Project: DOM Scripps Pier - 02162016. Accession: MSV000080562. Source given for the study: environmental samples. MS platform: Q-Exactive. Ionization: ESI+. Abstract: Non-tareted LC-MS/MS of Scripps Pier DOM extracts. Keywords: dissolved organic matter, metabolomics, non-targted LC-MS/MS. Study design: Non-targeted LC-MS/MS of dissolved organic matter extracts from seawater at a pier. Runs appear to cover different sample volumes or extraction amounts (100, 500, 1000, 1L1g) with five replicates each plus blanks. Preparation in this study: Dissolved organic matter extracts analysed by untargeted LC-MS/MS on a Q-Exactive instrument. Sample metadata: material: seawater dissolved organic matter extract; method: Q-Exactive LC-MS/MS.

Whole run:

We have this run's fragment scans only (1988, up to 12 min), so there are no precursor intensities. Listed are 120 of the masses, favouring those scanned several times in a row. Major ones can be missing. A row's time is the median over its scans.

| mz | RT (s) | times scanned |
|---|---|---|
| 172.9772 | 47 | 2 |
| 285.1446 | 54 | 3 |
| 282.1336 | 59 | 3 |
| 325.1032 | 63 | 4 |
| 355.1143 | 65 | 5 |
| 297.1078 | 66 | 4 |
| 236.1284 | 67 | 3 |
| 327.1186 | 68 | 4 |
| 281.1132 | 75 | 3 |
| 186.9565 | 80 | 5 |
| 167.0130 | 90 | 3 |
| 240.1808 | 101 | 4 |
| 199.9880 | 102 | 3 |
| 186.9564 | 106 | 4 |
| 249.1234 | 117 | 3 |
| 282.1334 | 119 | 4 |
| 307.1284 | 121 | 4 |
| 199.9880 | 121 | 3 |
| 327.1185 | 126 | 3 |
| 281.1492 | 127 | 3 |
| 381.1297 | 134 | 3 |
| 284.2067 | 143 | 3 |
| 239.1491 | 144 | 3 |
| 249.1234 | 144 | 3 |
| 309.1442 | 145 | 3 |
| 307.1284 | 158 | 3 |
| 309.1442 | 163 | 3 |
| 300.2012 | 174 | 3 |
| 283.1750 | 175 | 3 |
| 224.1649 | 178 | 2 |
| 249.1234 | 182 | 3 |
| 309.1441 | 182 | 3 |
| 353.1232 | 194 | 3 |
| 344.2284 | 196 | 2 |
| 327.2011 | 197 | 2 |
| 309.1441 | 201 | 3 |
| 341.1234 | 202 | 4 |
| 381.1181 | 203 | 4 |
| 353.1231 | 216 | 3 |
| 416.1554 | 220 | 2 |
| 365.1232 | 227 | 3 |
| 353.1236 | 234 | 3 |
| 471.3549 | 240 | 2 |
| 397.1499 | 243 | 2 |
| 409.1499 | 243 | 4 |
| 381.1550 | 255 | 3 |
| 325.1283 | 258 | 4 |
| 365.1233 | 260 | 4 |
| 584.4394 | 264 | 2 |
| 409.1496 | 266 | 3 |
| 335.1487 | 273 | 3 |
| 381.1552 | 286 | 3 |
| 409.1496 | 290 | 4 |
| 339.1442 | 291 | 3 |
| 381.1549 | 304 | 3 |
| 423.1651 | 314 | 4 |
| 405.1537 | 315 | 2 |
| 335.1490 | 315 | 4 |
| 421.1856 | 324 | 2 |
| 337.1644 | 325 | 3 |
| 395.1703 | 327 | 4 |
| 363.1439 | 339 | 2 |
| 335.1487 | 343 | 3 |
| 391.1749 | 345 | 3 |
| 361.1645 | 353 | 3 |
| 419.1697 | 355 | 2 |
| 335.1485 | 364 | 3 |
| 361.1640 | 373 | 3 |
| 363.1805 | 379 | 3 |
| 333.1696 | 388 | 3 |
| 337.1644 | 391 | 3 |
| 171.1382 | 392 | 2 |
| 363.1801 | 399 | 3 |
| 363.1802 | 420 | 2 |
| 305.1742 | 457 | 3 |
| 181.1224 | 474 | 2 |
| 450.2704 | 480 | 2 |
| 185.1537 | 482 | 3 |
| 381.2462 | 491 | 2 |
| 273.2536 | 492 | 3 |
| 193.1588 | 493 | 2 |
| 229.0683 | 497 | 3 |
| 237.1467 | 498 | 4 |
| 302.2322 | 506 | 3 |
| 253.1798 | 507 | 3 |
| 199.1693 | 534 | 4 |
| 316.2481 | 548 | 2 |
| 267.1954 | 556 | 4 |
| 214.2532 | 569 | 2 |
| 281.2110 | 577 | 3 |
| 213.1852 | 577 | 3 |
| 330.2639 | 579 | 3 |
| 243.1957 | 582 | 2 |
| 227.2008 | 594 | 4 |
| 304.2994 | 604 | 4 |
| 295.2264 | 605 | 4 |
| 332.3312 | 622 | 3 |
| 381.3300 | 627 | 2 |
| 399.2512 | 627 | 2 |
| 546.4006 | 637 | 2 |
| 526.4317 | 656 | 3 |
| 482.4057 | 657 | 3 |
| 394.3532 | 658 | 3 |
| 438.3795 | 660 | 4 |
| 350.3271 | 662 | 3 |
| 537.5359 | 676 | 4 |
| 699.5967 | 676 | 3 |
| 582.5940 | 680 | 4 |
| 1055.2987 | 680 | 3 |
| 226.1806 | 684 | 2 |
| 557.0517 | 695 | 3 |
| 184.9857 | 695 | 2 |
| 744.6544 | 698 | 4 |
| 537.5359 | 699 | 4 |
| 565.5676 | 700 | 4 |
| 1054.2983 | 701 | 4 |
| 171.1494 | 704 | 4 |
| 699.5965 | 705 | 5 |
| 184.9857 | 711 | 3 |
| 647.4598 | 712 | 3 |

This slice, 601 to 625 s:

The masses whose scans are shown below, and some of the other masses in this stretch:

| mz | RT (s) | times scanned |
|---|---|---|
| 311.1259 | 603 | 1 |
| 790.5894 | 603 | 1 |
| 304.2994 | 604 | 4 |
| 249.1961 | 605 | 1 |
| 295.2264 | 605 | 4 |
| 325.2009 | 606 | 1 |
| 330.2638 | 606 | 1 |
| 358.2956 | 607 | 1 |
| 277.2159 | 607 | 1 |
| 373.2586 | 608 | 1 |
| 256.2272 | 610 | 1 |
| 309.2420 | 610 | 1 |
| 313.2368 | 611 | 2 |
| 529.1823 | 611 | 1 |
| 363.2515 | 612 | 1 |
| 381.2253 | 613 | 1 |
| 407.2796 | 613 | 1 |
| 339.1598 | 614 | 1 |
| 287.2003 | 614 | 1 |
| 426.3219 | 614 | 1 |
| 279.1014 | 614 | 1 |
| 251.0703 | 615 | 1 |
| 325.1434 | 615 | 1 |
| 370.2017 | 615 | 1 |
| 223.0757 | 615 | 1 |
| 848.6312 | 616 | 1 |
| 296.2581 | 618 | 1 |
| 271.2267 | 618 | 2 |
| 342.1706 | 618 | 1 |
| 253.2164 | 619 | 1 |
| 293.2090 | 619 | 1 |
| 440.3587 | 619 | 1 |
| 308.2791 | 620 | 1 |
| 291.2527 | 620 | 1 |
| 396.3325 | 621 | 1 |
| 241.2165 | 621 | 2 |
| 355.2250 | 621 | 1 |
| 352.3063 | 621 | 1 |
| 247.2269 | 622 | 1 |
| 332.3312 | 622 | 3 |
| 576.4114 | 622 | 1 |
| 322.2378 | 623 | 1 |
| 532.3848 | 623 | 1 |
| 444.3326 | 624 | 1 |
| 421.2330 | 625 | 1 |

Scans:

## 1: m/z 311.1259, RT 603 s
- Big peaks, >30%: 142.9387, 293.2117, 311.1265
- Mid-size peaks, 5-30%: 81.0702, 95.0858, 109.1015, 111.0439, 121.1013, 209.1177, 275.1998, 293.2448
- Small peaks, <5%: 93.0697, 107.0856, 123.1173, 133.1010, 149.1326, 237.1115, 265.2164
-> Small ions: 133.1010 C10H13+, 123.1173 C9H15+, 121.1013 C9H13+, 109.1015 C8H13+, 107.0856 C8H11+, 95.0858 C7H11+, 93.0697 C7H9+, 81.0702 C6H9+.

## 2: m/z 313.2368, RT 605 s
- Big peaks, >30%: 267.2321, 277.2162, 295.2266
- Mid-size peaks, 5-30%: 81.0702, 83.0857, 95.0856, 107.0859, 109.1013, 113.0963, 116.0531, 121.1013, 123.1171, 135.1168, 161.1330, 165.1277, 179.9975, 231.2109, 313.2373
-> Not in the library, but it fragments like FA 18:2;O offset by +15.9949 = +O. That gives C18H32O4 ([M+H]+). The link is tentative.
Peaks: m/z 81.0702 C6H9+ | m/z 83.0857 C6H11+ | m/z 95.0856 C7H11+ | m/z 107.0859 C8H11+ | m/z 109.1013 C8H13+ | m/z 113.0963 C7H13O+ | m/z 121.1013 C9H13+ | m/z 123.1171 C9H15+ | m/z 135.1168 C10H15+ | m/z 161.1330 C12H17+ | m/z 165.1277 C11H17O+ | m/z 267.2321 C17H31O2+ | m/z 277.2162 C18H29O2+ | m/z 295.2266 C18H31O3+ | m/z 313.2373 precursor

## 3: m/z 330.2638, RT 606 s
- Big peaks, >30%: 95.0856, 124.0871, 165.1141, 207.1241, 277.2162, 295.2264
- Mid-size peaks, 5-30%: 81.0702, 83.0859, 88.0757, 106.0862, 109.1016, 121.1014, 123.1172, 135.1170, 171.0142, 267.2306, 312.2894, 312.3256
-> Elutes with scan 2, and together they fit one molecule, C18H32O4, as [M+H]+ there and [M+NH4]+ here. That would make the ion C18H36NO4+.
Peaks: m/z 81.0702 C6H9+ | m/z 83.0859 C6H11+ | m/z 95.0856 C7H11+ | m/z 109.1016 C8H13+ | m/z 121.1014 C9H13+ | m/z 123.1172 C9H15+ | m/z 135.1170 C10H15+ | m/z 277.2162 C18H29O2+ | m/z 295.2264 C18H31O3+

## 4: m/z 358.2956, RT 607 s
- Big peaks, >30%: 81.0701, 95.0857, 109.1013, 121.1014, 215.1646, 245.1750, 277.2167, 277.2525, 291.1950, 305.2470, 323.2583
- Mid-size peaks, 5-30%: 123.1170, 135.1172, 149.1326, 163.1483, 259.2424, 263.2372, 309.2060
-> Likely formula C20H36O4 ([M+NH4]+, ion C20H40NO4+). (p = 0.97).
Peaks: m/z 81.0701 C6H9+ | m/z 95.0857 C7H11+ | m/z 109.1013 C8H13+ | m/z 121.1014 C9H13+ | m/z 123.1170 C9H15+ | m/z 135.1172 C10H15+ | m/z 149.1326 C11H17+ | m/z 163.1483 C12H19+ | m/z 215.1646 C12H23O3+ | m/z 245.1750 C13H25O4+ | m/z 259.2424 C19H31+ | m/z 263.2372 C18H31O+ | m/z 277.2167 C18H29O2+ | m/z 277.2525 C19H33O+ | m/z 305.2470 C20H33O2+ | m/z 323.2583 C20H35O3+

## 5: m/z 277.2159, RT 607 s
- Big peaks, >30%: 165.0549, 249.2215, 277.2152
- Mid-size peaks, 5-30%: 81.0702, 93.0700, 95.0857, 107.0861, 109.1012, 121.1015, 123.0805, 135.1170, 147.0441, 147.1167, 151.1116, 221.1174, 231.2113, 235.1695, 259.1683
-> Elutes with scan 2, and the two masses fit one molecule, C18H32O4, as [M+H]+ there and [M+H-2H2O]+ here. The ion is then C18H29O2+.
Peaks: m/z 81.0702 C6H9+ | m/z 93.0700 C7H9+ | m/z 95.0857 C7H11+ | m/z 107.0861 C8H11+ | m/z 109.1012 C8H13+ | m/z 121.1015 C9H13+ | m/z 123.0805 C8H11O+ | m/z 135.1170 C10H15+ | m/z 147.1167 C11H15+ | m/z 151.1116 C10H15O+ | m/z 231.2113 C17H27+ | m/z 235.1695 C15H23O2+ | m/z 249.2215 C17H29O+ | m/z 277.2152 precursor

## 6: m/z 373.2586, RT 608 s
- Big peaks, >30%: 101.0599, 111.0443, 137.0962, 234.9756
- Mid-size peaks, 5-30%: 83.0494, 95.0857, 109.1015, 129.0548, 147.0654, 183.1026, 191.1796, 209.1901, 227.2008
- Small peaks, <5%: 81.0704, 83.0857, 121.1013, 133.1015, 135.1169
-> Likely formula C20H36O6 ([M+H]+, ion C20H37O6+). (p = 0.78).
Peaks: m/z 83.0494 C5H7O+ | m/z 95.0857 C7H11+ | m/z 101.0599 C5H9O2+ | m/z 109.1015 C8H13+ | m/z 111.0443 C6H7O2+ | m/z 129.0548 C6H9O3+ | m/z 137.0962 C9H13O+ | m/z 147.0654 C6H11O4+ | m/z 183.1026 C10H15O3+ | m/z 191.1796 C14H23+ | m/z 209.1901 C14H25O+ | m/z 227.2008 C14H27O2+

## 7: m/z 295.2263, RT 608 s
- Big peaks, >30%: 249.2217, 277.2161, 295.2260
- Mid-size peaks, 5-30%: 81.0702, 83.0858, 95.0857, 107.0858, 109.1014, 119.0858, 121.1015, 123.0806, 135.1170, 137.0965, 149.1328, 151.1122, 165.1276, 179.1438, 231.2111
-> Ion formula C18H31O3+; adduct and structure open. (p = 1.00).
Peaks: m/z 81.0702 C6H9+ | m/z 83.0858 C6H11+ | m/z 95.0857 C7H11+ | m/z 107.0858 C8H11+ | m/z 109.1014 C8H13+ | m/z 119.0858 C9H11+ | m/z 121.1015 C9H13+ | m/z 123.0806 C8H11O+ | m/z 135.1170 C10H15+ | m/z 137.0965 C9H13O+ | m/z 149.1328 C11H17+ | m/z 151.1122 C10H15O+ | m/z 165.1276 C11H17O+ | m/z 179.1438 C12H19O+ | m/z 231.2111 C17H27+ | m/z 249.2217 C17H29O+ | m/z 277.2161 C18H29O2+ | m/z 295.2260 precursor

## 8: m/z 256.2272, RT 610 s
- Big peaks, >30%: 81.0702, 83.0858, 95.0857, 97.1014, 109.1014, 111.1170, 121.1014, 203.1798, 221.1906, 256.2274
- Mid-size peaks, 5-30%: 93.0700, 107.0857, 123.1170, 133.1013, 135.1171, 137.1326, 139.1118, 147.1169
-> Ion formula C15H30NO2+; adduct and structure open. (p = 0.99).
Peaks: m/z 81.0702 C6H9+ | m/z 83.0858 C6H11+ | m/z 93.0700 C7H9+ | m/z 95.0857 C7H11+ | m/z 97.1014 C7H13+ | m/z 107.0857 C8H11+ | m/z 109.1014 C8H13+ | m/z 111.1170 C8H15+ | m/z 121.1014 C9H13+ | m/z 123.1170 C9H15+ | m/z 133.1013 C10H13+ | m/z 135.1171 C10H15+ | m/z 137.1326 C10H17+ | m/z 139.1118 C9H15O+ | m/z 203.1798 C15H23+ | m/z 221.1906 C15H25O+ | m/z 256.2274 precursor

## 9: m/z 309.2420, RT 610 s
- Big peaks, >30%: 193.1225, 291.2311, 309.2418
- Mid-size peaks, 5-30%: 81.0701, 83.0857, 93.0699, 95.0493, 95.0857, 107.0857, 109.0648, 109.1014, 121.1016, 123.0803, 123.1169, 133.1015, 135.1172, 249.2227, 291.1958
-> Ion formula C19H33O3+; adduct and structure open. (p = 0.99).
Peaks: m/z 81.0701 C6H9+ | m/z 83.0857 C6H11+ | m/z 93.0699 C7H9+ | m/z 95.0493 C6H7O+ | m/z 95.0857 C7H11+ | m/z 107.0857 C8H11+ | m/z 109.0648 C7H9O+ | m/z 109.1014 C8H13+ | m/z 121.1016 C9H13+ | m/z 123.0803 C8H11O+ | m/z 123.1169 C9H15+ | m/z 133.1015 C10H13+ | m/z 135.1172 C10H15+ | m/z 193.1225 C12H17O2+ | m/z 249.2227 C17H29O+ | m/z 309.2418 precursor

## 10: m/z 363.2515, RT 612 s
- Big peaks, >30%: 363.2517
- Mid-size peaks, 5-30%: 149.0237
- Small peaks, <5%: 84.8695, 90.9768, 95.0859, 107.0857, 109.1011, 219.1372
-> Likely formula C22H34O4 ([M+H]+, ion C22H35O4+). (p = 0.97). Likely class: Benzene and substituted derivatives.
Peaks: m/z 95.0859 C7H11+ | m/z 107.0857 C8H11+ | m/z 109.1011 C8H13+ | m/z 149.0237 C8H5O3+ | m/z 363.2517 precursor
Chance of each structure for C22H34O4 [M+H]+: Diheptyl phthalate, CCCCCCCOC(=O)c1ccccc1C(=O)OCCCCCCC, p=0.09 | 2-tetradecoxycarbonylbenzoic acid, CCCCCCCCCCCCCCOC(=O)c1ccccc1C(=O)O, p=0.05 | Diisoheptyl phthalate, CC(C)CCCCOC(=O)c1ccccc1C(=O)OCCCCC(C)C, p=0.04 | none of these, p=0.82

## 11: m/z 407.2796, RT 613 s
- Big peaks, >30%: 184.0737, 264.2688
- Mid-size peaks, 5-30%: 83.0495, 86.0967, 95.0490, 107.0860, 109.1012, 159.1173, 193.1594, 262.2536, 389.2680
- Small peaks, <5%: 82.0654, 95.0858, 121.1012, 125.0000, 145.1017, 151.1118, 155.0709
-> Small ions: 159.1173 C12H15+, 109.1012 C8H13+, 107.0860 C8H11+, 86.0967 C5H12N+, 83.0495 C5H7O+.

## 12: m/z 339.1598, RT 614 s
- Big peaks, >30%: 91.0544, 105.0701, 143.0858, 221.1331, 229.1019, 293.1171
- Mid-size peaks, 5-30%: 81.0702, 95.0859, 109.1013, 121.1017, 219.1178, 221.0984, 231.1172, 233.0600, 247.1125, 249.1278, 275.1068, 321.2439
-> Likely formula C21H22O4 ([M+H]+, ion C21H23O4+). (p = 0.87).
Peaks: m/z 81.0702 C6H9+ | m/z 91.0544 C7H7+ | m/z 95.0859 C7H11+ | m/z 105.0701 C8H9+ | m/z 109.1013 C8H13+ | m/z 121.1017 C9H13+ | m/z 143.0858 C11H11+ | m/z 219.1178 C17H15+ | m/z 221.1331 C17H17+ | m/z 229.1019 C18H13+ | m/z 231.1172 C18H15+ | m/z 247.1125 C18H15O+ | m/z 249.1278 C18H17O+ | m/z 275.1068 C19H15O2+ | m/z 293.1171 C19H17O3+

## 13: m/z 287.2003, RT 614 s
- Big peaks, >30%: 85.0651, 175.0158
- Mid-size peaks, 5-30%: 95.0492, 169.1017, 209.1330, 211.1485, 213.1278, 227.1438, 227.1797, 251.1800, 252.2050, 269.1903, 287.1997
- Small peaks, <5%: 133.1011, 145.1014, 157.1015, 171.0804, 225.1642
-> Likely formula C19H26O2 ([M+H]+, ion C19H27O2+). (p = 0.83).
Peaks: m/z 85.0651 C5H9O+ | m/z 95.0492 C6H7O+ | m/z 169.1017 C13H13+ | m/z 171.0804 C12H11O+ | m/z 209.1330 C16H17+ | m/z 211.1485 C16H19+ | m/z 213.1278 C15H17O+ | m/z 227.1438 C16H19O+ | m/z 227.1797 C17H23+ | m/z 251.1800 C19H23+ | m/z 269.1903 C19H25O+ | m/z 287.1997 precursor
Chance of each structure for C19H26O2 [M+H]+: CC12CCC3C(=CC=C4CC(O)CCC43C)C1CCC2=O, p=0.07 | 19-Nor-4-hydroxyabieta-8,11,13-trien-7-one, CC(C)c1ccc2c(c1)C(=O)CC1C(C)(O)CCCC21C, p=0.04 | none of these, p=0.89

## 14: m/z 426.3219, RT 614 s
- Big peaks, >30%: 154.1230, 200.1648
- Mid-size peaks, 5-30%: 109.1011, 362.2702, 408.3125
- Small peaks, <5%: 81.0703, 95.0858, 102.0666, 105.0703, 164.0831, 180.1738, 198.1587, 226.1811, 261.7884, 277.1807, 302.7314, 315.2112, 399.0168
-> Likely formula C24H43NO5 ([M+H]+, ion C24H44NO5+). (p = 0.88).
Peaks: m/z 109.1011 C8H13+ | m/z 154.1230 C9H16NO+ | m/z 200.1648 C11H22NO2+ | m/z 362.2702 C22H36NO3+ | m/z 408.3125 C24H42NO4+

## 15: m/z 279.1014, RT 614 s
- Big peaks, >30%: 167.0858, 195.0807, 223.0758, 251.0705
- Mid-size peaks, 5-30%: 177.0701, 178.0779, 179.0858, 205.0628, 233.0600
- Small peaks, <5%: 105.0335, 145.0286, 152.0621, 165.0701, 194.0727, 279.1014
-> Ion formula C18H15O3+; adduct and structure open. (p = 1.00).
Peaks: m/z 167.0858 C13H11+ | m/z 177.0701 C14H9+ | m/z 179.0858 C14H11+ | m/z 195.0807 C14H11O+ | m/z 223.0758 C15H11O2+ | m/z 233.0600 C16H9O2+ | m/z 251.0705 C16H11O3+ | m/z 279.1014 precursor

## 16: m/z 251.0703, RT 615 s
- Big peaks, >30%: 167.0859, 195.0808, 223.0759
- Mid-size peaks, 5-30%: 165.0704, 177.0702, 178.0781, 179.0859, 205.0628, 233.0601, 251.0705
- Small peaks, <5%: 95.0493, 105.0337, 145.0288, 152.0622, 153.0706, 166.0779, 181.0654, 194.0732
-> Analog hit: 2',5'-dihydroxychalcone | O=C(C=Cc1ccccc1)c1cc(O)ccc1O | [M+H-H2O]+ | delta +27.9949 | +CO. That gives C16H11O3+. Treat the relationship as a lead only.
Peaks: m/z 105.0337 C7H5O+ | m/z 145.0288 C9H5O2+ | m/z 153.0706 C12H9+ | m/z 165.0704 C13H9+ | m/z 167.0859 C13H11+ | m/z 177.0702 C14H9+ | m/z 178.0781 C14H10+• | m/z 179.0859 C14H11+ | m/z 181.0654 C13H9O+ | m/z 195.0808 C14H11O+ | m/z 223.0759 C15H11O2+ | m/z 251.0705 precursor

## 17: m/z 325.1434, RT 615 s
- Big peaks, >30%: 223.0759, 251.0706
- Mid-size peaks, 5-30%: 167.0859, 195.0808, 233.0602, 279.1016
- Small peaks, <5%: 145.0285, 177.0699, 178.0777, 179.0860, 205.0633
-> Ion formula C20H21O4+; adduct and structure open. (p = 1.00).
Peaks: m/z 167.0859 C13H11+ | m/z 179.0860 C14H11+ | m/z 195.0808 C14H11O+ | m/z 223.0759 C15H11O2+ | m/z 251.0706 C16H11O3+ | m/z 279.1016 C18H15O3+

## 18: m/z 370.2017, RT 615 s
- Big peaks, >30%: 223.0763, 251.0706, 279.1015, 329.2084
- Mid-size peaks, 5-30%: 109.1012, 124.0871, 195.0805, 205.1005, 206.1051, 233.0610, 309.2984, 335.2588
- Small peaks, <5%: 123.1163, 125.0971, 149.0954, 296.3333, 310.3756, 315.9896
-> Best ion formula, uncertain: C22H28NO4+. Much of the strong signal is not assigned to this ion.

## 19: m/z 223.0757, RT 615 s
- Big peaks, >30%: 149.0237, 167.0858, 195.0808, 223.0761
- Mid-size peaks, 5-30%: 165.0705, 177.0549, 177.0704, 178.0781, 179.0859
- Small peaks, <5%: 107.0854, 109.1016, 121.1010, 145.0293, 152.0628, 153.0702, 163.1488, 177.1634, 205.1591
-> Ion formula C15H11O2+; adduct and structure open. (p = 0.98).
Peaks: m/z 165.0705 C13H9+ | m/z 167.0858 C13H11+ | m/z 177.0704 C14H9+ | m/z 179.0859 C14H11+ | m/z 195.0808 C14H11O+ | m/z 223.0761 precursor

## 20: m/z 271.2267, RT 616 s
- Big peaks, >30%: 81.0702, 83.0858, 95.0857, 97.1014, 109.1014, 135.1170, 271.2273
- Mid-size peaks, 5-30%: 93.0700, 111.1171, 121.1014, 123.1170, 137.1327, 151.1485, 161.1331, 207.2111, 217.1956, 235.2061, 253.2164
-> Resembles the [M+H]+ spectrum of 12-Hydroxy lauric acid (O=C(O)CCCCCCCCCCCO, m/z 217.1798); the precursor differs by +C4H6. So [M+H]+ of C16H30O3. The link is tentative.
Peaks: m/z 81.0702 C6H9+ | m/z 83.0858 C6H11+ | m/z 93.0700 C7H9+ | m/z 95.0857 C7H11+ | m/z 97.1014 C7H13+ | m/z 109.1014 C8H13+ | m/z 111.1171 C8H15+ | m/z 121.1014 C9H13+ | m/z 123.1170 C9H15+ | m/z 135.1170 C10H15+ | m/z 137.1327 C10H17+ | m/z 151.1485 C11H19+ | m/z 217.1956 C16H25+ | m/z 235.2061 C16H27O+ | m/z 253.2164 C16H29O2+ | m/z 271.2273 precursor

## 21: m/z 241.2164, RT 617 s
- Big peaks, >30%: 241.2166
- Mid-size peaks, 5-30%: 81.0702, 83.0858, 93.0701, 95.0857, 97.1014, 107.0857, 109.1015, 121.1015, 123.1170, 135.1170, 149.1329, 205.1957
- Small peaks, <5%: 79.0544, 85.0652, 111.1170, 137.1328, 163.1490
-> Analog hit: FA 20:2 | [M+H]+ | delta -68.0626 | -C5H8. Formula C15H28O2, [M+H]+. The formula is firmer than the structure.
Peaks: m/z 79.0544 C6H7+ | m/z 81.0702 C6H9+ | m/z 83.0858 C6H11+ | m/z 85.0652 C5H9O+ | m/z 93.0701 C7H9+ | m/z 95.0857 C7H11+ | m/z 97.1014 C7H13+ | m/z 107.0857 C8H11+ | m/z 109.1015 C8H13+ | m/z 111.1170 C8H15+ | m/z 121.1015 C9H13+ | m/z 123.1170 C9H15+ | m/z 137.1328 C10H17+ | m/z 163.1490 C12H19+ | m/z 205.1957 C15H25+ | m/z 241.2166 precursor

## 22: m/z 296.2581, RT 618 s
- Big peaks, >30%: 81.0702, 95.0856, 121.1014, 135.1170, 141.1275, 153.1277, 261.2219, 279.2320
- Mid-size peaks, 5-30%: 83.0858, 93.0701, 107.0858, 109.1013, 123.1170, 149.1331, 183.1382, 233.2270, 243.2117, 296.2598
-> Ion formula C18H34NO2+; adduct and structure open. (p = 1.00).
Peaks: m/z 81.0702 C6H9+ | m/z 83.0858 C6H11+ | m/z 93.0701 C7H9+ | m/z 95.0856 C7H11+ | m/z 107.0858 C8H11+ | m/z 109.1013 C8H13+ | m/z 121.1014 C9H13+ | m/z 123.1170 C9H15+ | m/z 135.1170 C10H15+ | m/z 141.1275 C9H17O+ | m/z 149.1331 C11H17+ | m/z 153.1277 C10H17O+ | m/z 183.1382 C11H19O2+ | m/z 233.2270 C17H29+ | m/z 243.2117 C18H27+ | m/z 261.2219 C18H29O+ | m/z 279.2320 C18H31O2+ | m/z 296.2598 precursor

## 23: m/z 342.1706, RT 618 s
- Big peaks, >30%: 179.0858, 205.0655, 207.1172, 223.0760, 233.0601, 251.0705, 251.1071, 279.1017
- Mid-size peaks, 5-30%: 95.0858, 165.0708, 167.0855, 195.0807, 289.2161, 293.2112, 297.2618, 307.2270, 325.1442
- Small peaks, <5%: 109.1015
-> Likely formula C20H20O4 ([M+NH4]+, ion C20H24NO4+). (p = 0.97).
Peaks: m/z 95.0858 C7H11+ | m/z 165.0708 C13H9+ | m/z 167.0855 C13H11+ | m/z 179.0858 C14H11+ | m/z 195.0807 C14H11O+ | m/z 207.1172 C16H15+ | m/z 223.0760 C15H11O2+ | m/z 251.1071 C17H15O2+ | m/z 279.1017 C18H15O3+ | m/z 325.1442 C20H21O4+
Chance of each structure for C20H20O4 [M+NH4]+: diethyl (E)-2,3-diphenylbut-2-enedioate, CCOC(=O)C(=C(C(=O)OCC)c1ccccc1)c1ccccc1, p=0.50 | diethyl 9,10-dihydrophenanthrene-4,5-dicarboxylate, CCOC(=O)c1cccc2c1-c1c(cccc1C(=O)OCC)CC2, p=0.03 | none of these, p=0.47

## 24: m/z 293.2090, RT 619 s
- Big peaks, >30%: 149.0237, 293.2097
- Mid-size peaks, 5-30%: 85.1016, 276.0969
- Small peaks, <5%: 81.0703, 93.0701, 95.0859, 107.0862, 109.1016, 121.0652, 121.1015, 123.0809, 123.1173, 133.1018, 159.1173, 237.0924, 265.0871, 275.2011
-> Comes out with scan 20, and the two masses fit one molecule, C16H30O3, as [M+H]+ there and [M+Na]+ here. That would make the ion C16H30NaO3+.

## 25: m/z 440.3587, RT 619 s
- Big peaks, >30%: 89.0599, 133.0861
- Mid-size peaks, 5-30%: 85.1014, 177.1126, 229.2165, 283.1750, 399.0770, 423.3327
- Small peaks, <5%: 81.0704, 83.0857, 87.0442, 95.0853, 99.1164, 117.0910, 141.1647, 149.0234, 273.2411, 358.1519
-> Likely formula C22H46O7 ([M+NH4]+, ion C22H50NO7+). (p = 0.97). Likely class: Organooxygen compounds.
Peaks: m/z 85.1014 C6H13+ | m/z 89.0599 C4H9O2+ | m/z 133.0861 C6H13O3+ | m/z 177.1126 C8H17O4+ | m/z 229.2165 C14H29O2+ | m/z 283.1750 C12H27O7+ | m/z 423.3327 C22H47O7+
Chance of each structure for C22H46O7 [M+NH4]+: CCCCCCCCCCOCCOCCOCCOCCOCCOCCO, p=0.45 | CC(C)CCCCCCCOCCOCCOCCOCCOCCOCCO, p=0.06 | none of these, p=0.49

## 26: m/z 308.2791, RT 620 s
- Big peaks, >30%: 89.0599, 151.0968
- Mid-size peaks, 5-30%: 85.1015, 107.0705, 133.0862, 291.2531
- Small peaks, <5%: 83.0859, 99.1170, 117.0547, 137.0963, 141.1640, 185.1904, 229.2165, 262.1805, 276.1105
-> [M+NH4]+ of C16H34O4; a weak lead is 2-[2-(2-decoxyethoxy)ethoxy]ethanol, CCCCCCCCCCOCCOCCOCCO or something close to it. (p = 0.56). Likely class: Organooxygen compounds.
Peaks: m/z 85.1015 C6H13+ | m/z 107.0705 C4H11O3+ | m/z 151.0968 C6H15O4+ | m/z 291.2531 C16H35O4+

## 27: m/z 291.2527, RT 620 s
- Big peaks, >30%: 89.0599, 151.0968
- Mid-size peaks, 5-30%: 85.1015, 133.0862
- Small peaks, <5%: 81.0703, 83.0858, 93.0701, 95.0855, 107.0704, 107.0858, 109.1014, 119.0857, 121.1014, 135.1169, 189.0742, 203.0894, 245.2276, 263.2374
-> Comes out with scan 26, and together they fit one molecule, C16H34O4, as [M+NH4]+ there and [M+H]+ here. That would make the ion C16H35O4+.
Peaks: m/z 85.1015 C6H13+ | m/z 151.0968 C6H15O4+

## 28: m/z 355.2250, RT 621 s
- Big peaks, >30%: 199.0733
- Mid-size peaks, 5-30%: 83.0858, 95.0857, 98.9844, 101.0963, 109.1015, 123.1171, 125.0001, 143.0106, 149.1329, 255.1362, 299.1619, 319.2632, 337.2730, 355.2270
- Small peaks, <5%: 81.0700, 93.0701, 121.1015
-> Likely formula C16H35O6P ([M+H]+, ion C16H36O6P+). (p = 0.98). Likely class: Organic phosphoric acids and derivatives.
Peaks: m/z 83.0858 C6H11+ | m/z 95.0857 C7H11+ | m/z 98.9844 H4O4P+ | m/z 101.0963 C6H13O+ | m/z 109.1015 C8H13+ | m/z 121.1015 C9H13+ | m/z 123.1171 C9H15+ | m/z 125.0001 C2H6O4P+ | m/z 143.0106 C2H8O5P+ | m/z 149.1329 C11H17+ | m/z 199.0733 C6H16O5P+ | m/z 255.1362 C10H24O5P+ | m/z 299.1619 C12H28O6P+ | m/z 355.2270 precursor
Chance of each structure for C16H35O6P [M+H]+: CCCCOCCOP(=O)(OCCCC)OCCOCCCC (in silico), p=0.22 | none of these, p=0.78

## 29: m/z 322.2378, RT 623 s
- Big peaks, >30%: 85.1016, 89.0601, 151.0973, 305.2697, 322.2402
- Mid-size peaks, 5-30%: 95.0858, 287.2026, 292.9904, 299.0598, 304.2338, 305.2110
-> Best ion formula, uncertain: C19H32NO3+.

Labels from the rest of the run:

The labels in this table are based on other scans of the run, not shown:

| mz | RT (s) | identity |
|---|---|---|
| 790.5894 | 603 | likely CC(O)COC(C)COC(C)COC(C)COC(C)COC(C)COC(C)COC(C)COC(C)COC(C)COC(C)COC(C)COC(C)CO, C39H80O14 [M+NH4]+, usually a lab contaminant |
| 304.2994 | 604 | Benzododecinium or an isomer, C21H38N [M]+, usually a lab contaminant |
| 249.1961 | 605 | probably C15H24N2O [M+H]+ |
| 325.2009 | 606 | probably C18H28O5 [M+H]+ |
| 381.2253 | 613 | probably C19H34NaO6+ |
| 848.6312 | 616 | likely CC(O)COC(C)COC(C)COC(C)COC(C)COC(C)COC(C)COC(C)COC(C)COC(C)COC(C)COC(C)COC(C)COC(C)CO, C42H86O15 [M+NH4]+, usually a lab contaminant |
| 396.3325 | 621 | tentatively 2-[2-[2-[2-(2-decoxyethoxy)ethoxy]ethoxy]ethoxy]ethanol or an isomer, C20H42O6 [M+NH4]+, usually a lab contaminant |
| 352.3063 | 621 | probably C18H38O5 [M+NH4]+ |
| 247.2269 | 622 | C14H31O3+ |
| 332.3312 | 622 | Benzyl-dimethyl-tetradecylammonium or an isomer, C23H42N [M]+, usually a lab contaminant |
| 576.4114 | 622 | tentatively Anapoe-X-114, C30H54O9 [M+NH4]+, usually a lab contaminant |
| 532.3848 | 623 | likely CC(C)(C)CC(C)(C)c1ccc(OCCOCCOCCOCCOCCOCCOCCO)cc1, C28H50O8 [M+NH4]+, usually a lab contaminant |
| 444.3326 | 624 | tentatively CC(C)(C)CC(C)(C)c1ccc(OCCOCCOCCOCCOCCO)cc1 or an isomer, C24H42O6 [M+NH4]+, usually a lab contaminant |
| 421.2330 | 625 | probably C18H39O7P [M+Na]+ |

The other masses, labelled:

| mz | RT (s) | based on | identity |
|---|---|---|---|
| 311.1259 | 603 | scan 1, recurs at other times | no label (perhaps background, or a peak's tail) |
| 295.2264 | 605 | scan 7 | C18H31O3+ |
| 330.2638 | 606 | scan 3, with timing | probably [M+NH4]+ of the molecule that gives 313.2368 (C18H32O4) |
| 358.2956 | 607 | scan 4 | probably C20H36O4 [M+NH4]+ |
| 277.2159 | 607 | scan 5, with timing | probably [M+H-2H2O]+ of the molecule that gives 313.2368 (C18H32O4) |
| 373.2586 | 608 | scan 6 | probably C20H36O6 [M+H]+ |
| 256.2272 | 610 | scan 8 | C15H30NO2+ |
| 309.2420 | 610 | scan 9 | C19H33O3+ |
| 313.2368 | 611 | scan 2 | probably C18H32O4 [M+H]+ |
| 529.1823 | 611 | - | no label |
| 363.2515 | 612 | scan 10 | probably C22H34O4 [M+H]+ |
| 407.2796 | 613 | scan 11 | no label |
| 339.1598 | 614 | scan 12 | probably C21H22O4 [M+H]+ |
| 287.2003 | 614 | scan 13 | probably C19H26O2 [M+H]+ |
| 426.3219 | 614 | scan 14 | probably C24H43NO5 [M+H]+ |
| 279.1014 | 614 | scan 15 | C18H15O3+ |
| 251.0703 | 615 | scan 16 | C16H11O3+ |
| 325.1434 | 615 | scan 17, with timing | probably [M+H]+ of the molecule that gives 342.1706 (C20H20O4) |
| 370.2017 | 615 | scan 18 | tentatively C22H28NO4+ (the spectrum may be mixed) |
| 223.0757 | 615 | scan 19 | C15H11O2+ |
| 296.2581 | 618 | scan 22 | C18H34NO2+ |
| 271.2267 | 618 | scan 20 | probably C16H30O3 [M+H]+ |
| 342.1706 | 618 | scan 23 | probably C20H20O4 [M+NH4]+ |
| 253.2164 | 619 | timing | probably [M+H-H2O]+ of the molecule that gives 271.2267 (C16H30O3) |
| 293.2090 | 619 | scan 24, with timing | probably [M+Na]+ of the molecule that gives 271.2267 (C16H30O3) |
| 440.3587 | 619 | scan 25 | probably C22H46O7 [M+NH4]+ |
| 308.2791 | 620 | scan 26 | tentatively 2-[2-(2-decoxyethoxy)ethoxy]ethanol or an isomer, C16H34O4 [M+NH4]+, usually a lab contaminant |
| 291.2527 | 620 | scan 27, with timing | probably [M+H]+ of the molecule that gives 308.2791 (tentatively 2-[2-(2-decoxyethoxy)ethoxy]ethanol or an isomer), usually a lab contaminant |
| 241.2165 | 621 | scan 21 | probably C15H28O2 [M+H]+ |
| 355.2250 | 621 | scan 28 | probably C16H35O6P [M+H]+ |
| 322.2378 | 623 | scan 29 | tentatively C19H32NO3+ |

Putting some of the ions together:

- At 611 s, 3 masses probably come from one molecule, C18H32O4: 313.2368 [M+H]+, 330.2638 [M+NH4]+ and 277.2159 [M+H-2H2O]+.
- At 618 s, 3 masses probably come from one molecule, C16H30O3: 271.2267 [M+H]+, 293.2090 [M+Na]+ and 253.2164 [M+H-H2O]+.
- At 618 s, 2 masses probably come from one molecule, C20H20O4: 342.1706 [M+NH4]+ and 325.1434 [M+H]+.
- At 620 s, 2 masses probably come from one molecule, tentatively 2-[2-(2-decoxyethoxy)ethoxy]ethanol or an isomer (C16H34O4), usually a lab contaminant: 308.2791 [M+NH4]+ and 291.2527 [M+H]+.